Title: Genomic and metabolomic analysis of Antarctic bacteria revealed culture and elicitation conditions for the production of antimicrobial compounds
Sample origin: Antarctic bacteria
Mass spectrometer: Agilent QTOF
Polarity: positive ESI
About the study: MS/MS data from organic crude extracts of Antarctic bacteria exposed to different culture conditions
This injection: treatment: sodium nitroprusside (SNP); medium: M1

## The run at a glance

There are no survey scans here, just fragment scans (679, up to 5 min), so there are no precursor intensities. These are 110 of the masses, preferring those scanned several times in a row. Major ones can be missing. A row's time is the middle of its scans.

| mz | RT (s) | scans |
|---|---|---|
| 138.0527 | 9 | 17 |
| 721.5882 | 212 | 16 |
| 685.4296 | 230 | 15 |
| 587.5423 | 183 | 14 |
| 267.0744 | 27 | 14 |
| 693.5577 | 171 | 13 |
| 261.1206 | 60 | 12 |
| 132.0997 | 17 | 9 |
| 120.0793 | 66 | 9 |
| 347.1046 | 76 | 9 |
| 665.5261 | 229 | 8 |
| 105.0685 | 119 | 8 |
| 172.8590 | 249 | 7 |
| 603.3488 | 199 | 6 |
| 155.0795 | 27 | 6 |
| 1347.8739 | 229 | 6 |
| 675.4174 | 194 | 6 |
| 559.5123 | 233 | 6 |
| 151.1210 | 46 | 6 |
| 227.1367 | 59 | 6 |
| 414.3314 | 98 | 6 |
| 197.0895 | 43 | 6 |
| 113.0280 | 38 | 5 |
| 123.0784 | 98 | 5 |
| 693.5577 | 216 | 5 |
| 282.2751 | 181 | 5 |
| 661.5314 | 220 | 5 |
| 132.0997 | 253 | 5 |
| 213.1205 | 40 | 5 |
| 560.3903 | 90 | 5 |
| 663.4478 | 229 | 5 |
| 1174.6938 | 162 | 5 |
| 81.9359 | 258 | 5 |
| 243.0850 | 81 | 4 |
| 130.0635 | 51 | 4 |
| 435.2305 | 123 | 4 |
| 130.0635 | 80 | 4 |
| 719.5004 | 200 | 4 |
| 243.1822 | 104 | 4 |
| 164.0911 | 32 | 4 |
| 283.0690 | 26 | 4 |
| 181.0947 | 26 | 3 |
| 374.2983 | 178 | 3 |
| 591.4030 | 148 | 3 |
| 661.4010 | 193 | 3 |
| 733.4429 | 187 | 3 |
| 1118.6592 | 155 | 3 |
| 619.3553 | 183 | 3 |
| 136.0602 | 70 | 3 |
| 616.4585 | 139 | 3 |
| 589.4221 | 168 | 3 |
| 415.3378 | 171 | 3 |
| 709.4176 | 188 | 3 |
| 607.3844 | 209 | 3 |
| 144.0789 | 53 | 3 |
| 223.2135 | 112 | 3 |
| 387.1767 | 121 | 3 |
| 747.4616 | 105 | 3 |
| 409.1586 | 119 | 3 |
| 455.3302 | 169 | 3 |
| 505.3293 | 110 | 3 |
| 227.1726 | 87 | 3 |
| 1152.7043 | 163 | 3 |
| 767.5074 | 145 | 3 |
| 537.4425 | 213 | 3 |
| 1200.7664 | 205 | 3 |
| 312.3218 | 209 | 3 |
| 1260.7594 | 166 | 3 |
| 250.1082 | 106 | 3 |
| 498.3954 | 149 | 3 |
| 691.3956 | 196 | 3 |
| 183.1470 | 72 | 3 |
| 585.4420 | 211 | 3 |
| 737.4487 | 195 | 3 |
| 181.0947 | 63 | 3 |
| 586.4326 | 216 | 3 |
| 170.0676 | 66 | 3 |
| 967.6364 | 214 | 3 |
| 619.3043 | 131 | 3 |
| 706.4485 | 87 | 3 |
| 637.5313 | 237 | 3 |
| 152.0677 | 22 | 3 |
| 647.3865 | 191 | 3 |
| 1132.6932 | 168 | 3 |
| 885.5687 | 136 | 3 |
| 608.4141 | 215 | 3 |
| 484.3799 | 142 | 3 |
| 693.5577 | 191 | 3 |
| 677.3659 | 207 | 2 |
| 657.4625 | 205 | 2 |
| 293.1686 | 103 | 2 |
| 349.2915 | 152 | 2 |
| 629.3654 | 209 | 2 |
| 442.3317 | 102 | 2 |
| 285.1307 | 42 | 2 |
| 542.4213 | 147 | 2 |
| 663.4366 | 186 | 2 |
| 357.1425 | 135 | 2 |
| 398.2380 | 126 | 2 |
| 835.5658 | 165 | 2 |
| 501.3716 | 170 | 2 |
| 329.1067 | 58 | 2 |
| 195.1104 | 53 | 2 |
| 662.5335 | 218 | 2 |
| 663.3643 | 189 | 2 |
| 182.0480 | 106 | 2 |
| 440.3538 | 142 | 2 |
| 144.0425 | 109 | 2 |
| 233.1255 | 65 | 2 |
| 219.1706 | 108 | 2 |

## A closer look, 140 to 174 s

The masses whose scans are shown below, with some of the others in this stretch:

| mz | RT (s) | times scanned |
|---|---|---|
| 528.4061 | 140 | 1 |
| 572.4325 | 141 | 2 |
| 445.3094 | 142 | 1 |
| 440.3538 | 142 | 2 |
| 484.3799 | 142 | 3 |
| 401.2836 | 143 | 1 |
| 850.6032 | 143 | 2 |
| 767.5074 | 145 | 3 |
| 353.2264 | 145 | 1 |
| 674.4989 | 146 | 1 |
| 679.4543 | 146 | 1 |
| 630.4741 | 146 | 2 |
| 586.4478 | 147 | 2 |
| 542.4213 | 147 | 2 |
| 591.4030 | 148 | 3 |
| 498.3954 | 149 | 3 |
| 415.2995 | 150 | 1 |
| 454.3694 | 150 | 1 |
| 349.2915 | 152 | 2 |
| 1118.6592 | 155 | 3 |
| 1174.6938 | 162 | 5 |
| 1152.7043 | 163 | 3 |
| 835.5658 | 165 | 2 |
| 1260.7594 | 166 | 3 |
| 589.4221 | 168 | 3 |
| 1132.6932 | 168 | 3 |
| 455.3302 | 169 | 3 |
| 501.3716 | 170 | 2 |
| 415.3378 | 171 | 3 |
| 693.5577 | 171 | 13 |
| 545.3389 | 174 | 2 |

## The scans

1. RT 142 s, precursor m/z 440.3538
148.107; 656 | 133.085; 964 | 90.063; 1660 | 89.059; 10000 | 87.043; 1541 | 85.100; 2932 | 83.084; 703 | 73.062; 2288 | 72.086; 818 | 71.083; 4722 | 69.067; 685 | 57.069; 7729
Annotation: Likely formula C22H46O7 ([M+NH4]+, ion C22H50NO7+).
Peak formulas, by exact mass:
  57.069 C4H9+
  85.100 C6H13+
  87.043 C4H7O2+
  89.059 C4H9O2+
  133.085 C6H13O3+
Candidates for C22H46O7 [M+NH4]+, with the chance of each:
  CCCCCCCCCCOCCOCCOCCOCCOCCOCCO: 46%
  CC(C)CCCCCCCOCCOCCOCCOCCOCCOCCO: 8%
  CCCCCCCC(C)COCCOCCOCCOCCOCCOCCO: 3%
  other: 43%

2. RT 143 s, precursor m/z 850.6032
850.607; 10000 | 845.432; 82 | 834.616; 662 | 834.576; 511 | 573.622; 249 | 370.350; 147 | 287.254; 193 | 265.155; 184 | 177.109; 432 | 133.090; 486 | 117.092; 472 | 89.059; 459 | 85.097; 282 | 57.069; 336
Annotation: Tentative composition C41H88NO16+. A better scan would help confirm this.
Peak formulas, by exact mass:
  57.069 C4H9+
  89.059 C4H9O2+
  117.092 C6H13O2+
  265.155 C19H21O+
  834.576 C40H84NO16+
  850.607 precursor

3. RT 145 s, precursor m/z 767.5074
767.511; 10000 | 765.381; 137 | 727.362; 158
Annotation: Tentative composition C37H76NaO14+. Another ion of the same compound would help confirm this.

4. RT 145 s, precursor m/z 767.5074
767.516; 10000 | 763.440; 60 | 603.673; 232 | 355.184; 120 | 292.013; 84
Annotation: Tentative composition C37H76NaO14+. Another ion of the same compound would help confirm this.

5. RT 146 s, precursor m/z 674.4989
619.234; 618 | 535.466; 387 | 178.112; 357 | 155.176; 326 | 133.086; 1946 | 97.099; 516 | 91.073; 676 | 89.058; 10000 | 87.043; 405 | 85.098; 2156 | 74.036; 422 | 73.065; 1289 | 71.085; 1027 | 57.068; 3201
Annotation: Tentatively CCCCCCCCCCCOCCOCCOCCOCCOCCOCCOCCOCCOCCOCCOCCO or a related isomer (C33H68O12, [M+NH4]+).
Peak formulas, by exact mass:
  57.068 C4H9+
  71.085 C5H11+
  73.065 C4H9O+
  87.043 C4H7O2+
  89.058 C4H9O2+
  133.086 C6H13O3+

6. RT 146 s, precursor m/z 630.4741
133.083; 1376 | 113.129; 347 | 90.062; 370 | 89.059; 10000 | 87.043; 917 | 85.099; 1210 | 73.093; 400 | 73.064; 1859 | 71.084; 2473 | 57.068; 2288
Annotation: Tentatively CCCCCCCCCCCOCCOCCOCCOCCOCCOCCOCCOCCOCCOCCO or a related isomer (C31H64O11, [M+NH4]+).
Peak formulas, by exact mass:
  57.068 C4H9+
  71.084 C5H11+
  73.064 C4H9O+
  85.099 C6H13+
  87.043 C4H7O2+
  89.059 C4H9O2+

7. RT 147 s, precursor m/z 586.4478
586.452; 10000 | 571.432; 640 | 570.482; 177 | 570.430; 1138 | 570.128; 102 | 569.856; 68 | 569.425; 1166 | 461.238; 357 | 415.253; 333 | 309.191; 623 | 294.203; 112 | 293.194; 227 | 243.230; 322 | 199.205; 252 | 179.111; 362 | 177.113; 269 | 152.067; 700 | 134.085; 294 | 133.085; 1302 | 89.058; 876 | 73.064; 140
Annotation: Likely formula C29H60O10 ([M+NH4]+, ion C29H64NO10+). Likely class: Organooxygen compounds. A better scan would help confirm this.
Peak formulas, by exact mass:
  73.064 C4H9O+
  89.058 C4H9O2+
  133.085 C6H13O3+
  177.113 C8H17O4+
  199.205 C13H27O+
  243.230 C15H31O2+
  293.194 C14H29O6+
  309.191 C14H29O7+
  415.253 C18H39O10+
  569.425 C29H61O10+
  586.452 precursor
Candidates for C29H60O10 [M+NH4]+, with the chance of each:
  CCCCCCCCCCCOCCOCCOCCOCCOCCOCCOCCOCCOCCO: 41%
  other: 59%

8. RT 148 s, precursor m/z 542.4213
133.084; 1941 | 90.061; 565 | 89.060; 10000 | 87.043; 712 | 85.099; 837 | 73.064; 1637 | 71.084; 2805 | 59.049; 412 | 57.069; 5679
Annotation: Tentatively CCCCCCCCCCCOCCOCCOCCOCCOCCOCCOCCOCCO or a related isomer (C27H56O9, [M+NH4]+).
Peak formulas, by exact mass:
  57.069 C4H9+
  59.049 C3H7O+
  71.084 C5H11+
  73.064 C4H9O+
  85.099 C6H13+
  87.043 C4H7O2+
  89.060 C4H9O2+
  133.084 C6H13O3+

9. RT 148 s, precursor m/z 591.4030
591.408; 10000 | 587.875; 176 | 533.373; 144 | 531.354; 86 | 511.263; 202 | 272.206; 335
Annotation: Elutes with scan 7, and the two masses fit one molecule, C29H60O10, as [M+NH4]+ there and [M+Na]+ here. That would make the ion C29H60NaO10+.

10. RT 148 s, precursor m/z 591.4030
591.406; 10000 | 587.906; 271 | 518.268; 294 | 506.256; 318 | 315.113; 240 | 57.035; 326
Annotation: Appears at about the same time as scan 7, and together they fit one molecule, C29H60O10, as [M+NH4]+ there and [M+Na]+ here. So this ion is probably C29H60NaO10+.

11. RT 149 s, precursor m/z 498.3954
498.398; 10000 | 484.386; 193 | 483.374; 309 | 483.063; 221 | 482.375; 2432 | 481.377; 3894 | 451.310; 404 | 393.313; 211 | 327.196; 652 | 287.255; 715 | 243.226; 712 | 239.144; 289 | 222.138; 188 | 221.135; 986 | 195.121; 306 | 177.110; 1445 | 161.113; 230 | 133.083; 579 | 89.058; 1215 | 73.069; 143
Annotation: Ion formula C25H56NO8+; adduct and structure open. A better scan would help confirm this.

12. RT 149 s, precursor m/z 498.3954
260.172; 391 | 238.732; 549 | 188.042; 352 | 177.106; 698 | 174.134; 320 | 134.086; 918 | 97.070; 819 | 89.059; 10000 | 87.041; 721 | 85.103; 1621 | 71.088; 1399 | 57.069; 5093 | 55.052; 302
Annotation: Likely formula C25H52O8 ([M+NH4]+, ion C25H56NO8+). A better scan would help confirm this.
Peak formulas, by exact mass:
  57.069 C4H9+
  89.059 C4H9O2+
Candidates for C25H52O8 [M+NH4]+, with the chance of each:
  CCCCCCCCCCCOCCOCCOCCOCCOCCOCCOCCO: 24%
  CCCCCCCOCCOCCOCCOCCOCCOCCOCCOCCCC: 4%
  other: 72%

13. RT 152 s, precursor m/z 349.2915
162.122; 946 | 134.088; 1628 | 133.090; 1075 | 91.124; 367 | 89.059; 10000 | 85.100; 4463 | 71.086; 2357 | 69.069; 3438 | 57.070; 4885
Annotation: Tentatively 2-[2-[2-(2-undecoxyethoxy)ethoxy]ethoxy]ethanol, CCCCCCCCCCCOCCOCCOCCOCCO or a related isomer (C19H40O5, [M+H]+).
Peak formulas, by exact mass:
  57.070 C4H9+
  69.069 C5H9+
  71.086 C5H11+
  85.100 C6H13+

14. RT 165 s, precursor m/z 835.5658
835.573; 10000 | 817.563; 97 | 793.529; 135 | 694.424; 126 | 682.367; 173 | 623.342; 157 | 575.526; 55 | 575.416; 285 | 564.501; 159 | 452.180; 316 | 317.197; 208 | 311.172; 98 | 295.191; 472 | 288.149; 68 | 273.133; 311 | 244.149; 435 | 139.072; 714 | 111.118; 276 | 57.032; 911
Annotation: Low-mass fragments fit 111.118 C8H15+, 57.032 C3H5O+. No formula scored well. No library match.

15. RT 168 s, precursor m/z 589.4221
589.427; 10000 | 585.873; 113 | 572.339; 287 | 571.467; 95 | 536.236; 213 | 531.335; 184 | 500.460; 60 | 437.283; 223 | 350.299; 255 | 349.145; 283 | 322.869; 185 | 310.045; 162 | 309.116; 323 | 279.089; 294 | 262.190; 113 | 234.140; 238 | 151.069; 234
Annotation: Tentative composition C30H62NaO9+. Another ion of the same compound would help confirm this.

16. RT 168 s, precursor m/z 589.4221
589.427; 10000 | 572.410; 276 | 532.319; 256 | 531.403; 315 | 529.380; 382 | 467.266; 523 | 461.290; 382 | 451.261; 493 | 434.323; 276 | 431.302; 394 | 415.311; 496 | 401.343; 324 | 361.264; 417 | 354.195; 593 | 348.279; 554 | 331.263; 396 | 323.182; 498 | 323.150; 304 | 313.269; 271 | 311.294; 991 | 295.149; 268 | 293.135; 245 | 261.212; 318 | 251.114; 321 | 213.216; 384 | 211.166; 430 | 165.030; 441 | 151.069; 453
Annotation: Tentative composition C30H62NaO9+. Another ion of the same compound would help confirm this.

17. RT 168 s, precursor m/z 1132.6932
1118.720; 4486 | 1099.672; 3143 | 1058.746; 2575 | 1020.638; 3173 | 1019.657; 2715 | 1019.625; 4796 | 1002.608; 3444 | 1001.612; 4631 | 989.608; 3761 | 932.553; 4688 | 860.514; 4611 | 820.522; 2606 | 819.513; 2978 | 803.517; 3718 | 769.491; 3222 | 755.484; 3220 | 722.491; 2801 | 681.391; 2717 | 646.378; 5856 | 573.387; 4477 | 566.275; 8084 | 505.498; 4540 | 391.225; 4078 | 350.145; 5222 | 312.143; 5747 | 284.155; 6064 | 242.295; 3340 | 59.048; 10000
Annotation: Low-mass fragments fit 59.048 C3H7O+. No formula scored well. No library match.

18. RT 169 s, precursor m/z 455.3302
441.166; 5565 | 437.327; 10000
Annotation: Tentative composition C24H48NaO6+. A better scan would help confirm this.

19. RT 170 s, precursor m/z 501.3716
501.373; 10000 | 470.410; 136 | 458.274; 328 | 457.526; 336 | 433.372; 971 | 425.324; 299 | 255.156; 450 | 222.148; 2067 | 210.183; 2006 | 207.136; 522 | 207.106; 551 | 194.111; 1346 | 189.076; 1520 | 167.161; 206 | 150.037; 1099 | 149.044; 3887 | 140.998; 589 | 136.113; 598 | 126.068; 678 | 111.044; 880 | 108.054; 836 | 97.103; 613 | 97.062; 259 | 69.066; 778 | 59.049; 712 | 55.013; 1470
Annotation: Low-mass fragments fit 136.113 C9H14N+, 59.049 C3H7O+. No formula scored well. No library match.

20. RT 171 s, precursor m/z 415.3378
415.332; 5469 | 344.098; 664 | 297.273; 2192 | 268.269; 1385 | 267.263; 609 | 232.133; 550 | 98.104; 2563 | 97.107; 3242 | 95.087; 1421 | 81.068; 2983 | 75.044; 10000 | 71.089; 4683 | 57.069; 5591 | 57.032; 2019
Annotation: Low-mass fragments fit 95.087 C7H11+, 75.044 C3H7O2+, 57.069 C4H9+, 57.032 C3H5O+. No formula scored well. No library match.

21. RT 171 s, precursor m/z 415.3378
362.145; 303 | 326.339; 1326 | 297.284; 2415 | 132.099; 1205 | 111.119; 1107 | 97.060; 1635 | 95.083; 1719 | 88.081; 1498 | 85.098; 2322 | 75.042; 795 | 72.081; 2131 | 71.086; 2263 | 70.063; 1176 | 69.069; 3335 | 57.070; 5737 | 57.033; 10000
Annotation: Low-mass fragments fit 72.081 C4H10N+, 71.086 C5H11+, 70.063 C4H8N+, 69.069 C5H9+, 57.070 C4H9+, 57.033 C3H5O+. No formula scored well. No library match.

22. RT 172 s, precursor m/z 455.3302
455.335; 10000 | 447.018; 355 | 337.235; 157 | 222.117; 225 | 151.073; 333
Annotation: Tentative composition C24H48NaO6+. A better scan would help confirm this.

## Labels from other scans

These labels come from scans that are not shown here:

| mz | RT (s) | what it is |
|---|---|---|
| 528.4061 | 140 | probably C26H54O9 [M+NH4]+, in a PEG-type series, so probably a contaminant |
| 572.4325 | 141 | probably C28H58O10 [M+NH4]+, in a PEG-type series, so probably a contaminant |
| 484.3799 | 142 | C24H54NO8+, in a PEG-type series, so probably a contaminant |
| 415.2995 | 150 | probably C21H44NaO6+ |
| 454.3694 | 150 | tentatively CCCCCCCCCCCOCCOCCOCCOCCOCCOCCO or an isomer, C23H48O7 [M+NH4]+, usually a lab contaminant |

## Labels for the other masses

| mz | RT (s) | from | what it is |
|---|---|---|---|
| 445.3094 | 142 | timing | probably [M+Na]+ of the molecule that gives 440.3538 (C22H46O7), in a PEG-type series, so probably a contaminant |
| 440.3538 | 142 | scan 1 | probably C22H46O7 [M+NH4]+, in a PEG-type series, so probably a contaminant |
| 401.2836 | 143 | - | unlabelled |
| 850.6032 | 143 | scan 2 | tentatively C41H88NO16+ |
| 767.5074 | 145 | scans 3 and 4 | tentatively C37H76NaO14+ |
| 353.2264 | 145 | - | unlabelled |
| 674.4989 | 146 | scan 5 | tentatively CCCCCCCCCCCOCCOCCOCCOCCOCCOCCOCCOCCOCCOCCOCCO or an isomer, C33H68O12 [M+NH4]+, usually a lab contaminant |
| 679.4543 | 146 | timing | probably [M+Na]+ of the molecule that gives 674.4989 (C33H68O12), usually a lab contaminant |
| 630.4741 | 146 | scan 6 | tentatively CCCCCCCCCCCOCCOCCOCCOCCOCCOCCOCCOCCOCCOCCO or an isomer, C31H64O11 [M+NH4]+, usually a lab contaminant |
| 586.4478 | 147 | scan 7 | probably C29H60O10 [M+NH4]+, in a PEG-type series, so probably a contaminant |
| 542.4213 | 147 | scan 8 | tentatively CCCCCCCCCCCOCCOCCOCCOCCOCCOCCOCCOCCO or an isomer, C27H56O9 [M+NH4]+, usually a lab contaminant |
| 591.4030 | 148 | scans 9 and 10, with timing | probably [M+Na]+ of the molecule that gives 586.4478 (C29H60O10), in a PEG-type series, so probably a contaminant |
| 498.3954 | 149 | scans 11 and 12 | probably C25H52O8 [M+NH4]+, in a PEG-type series, so probably a contaminant |
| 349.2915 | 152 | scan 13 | tentatively 2-[2-[2-(2-undecoxyethoxy)ethoxy]ethoxy]ethanol or an isomer, C19H40O5 [M+H]+, usually a lab contaminant |
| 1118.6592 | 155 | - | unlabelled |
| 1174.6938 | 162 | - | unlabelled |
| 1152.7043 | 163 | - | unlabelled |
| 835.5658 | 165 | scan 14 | unlabelled |
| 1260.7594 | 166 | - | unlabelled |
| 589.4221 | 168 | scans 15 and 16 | tentatively C30H62NaO9+ |
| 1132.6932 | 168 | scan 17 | unlabelled |
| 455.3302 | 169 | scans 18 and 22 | tentatively C24H48NaO6+ |
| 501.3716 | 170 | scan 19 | unlabelled |
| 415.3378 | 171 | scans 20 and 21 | unlabelled |
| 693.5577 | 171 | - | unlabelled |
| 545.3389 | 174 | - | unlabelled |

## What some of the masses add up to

- At 142 s, 2 masses probably come from one molecule, C22H46O7, in a PEG-type series, so probably a contaminant: 440.3538 [M+NH4]+ and 445.3094 [M+Na]+.
- At 146 s, 2 masses probably come from one molecule, tentatively CCCCCCCCCCCOCCOCCOCCOCCOCCOCCOCCOCCOCCOCCOCCO or an isomer (C33H68O12), usually a lab contaminant: 674.4989 [M+NH4]+ and 679.4543 [M+Na]+.
- At 147 s, 2 masses probably come from one molecule, C29H60O10, in a PEG-type series, so probably a contaminant: 586.4478 [M+NH4]+ and 591.4030 [M+Na]+.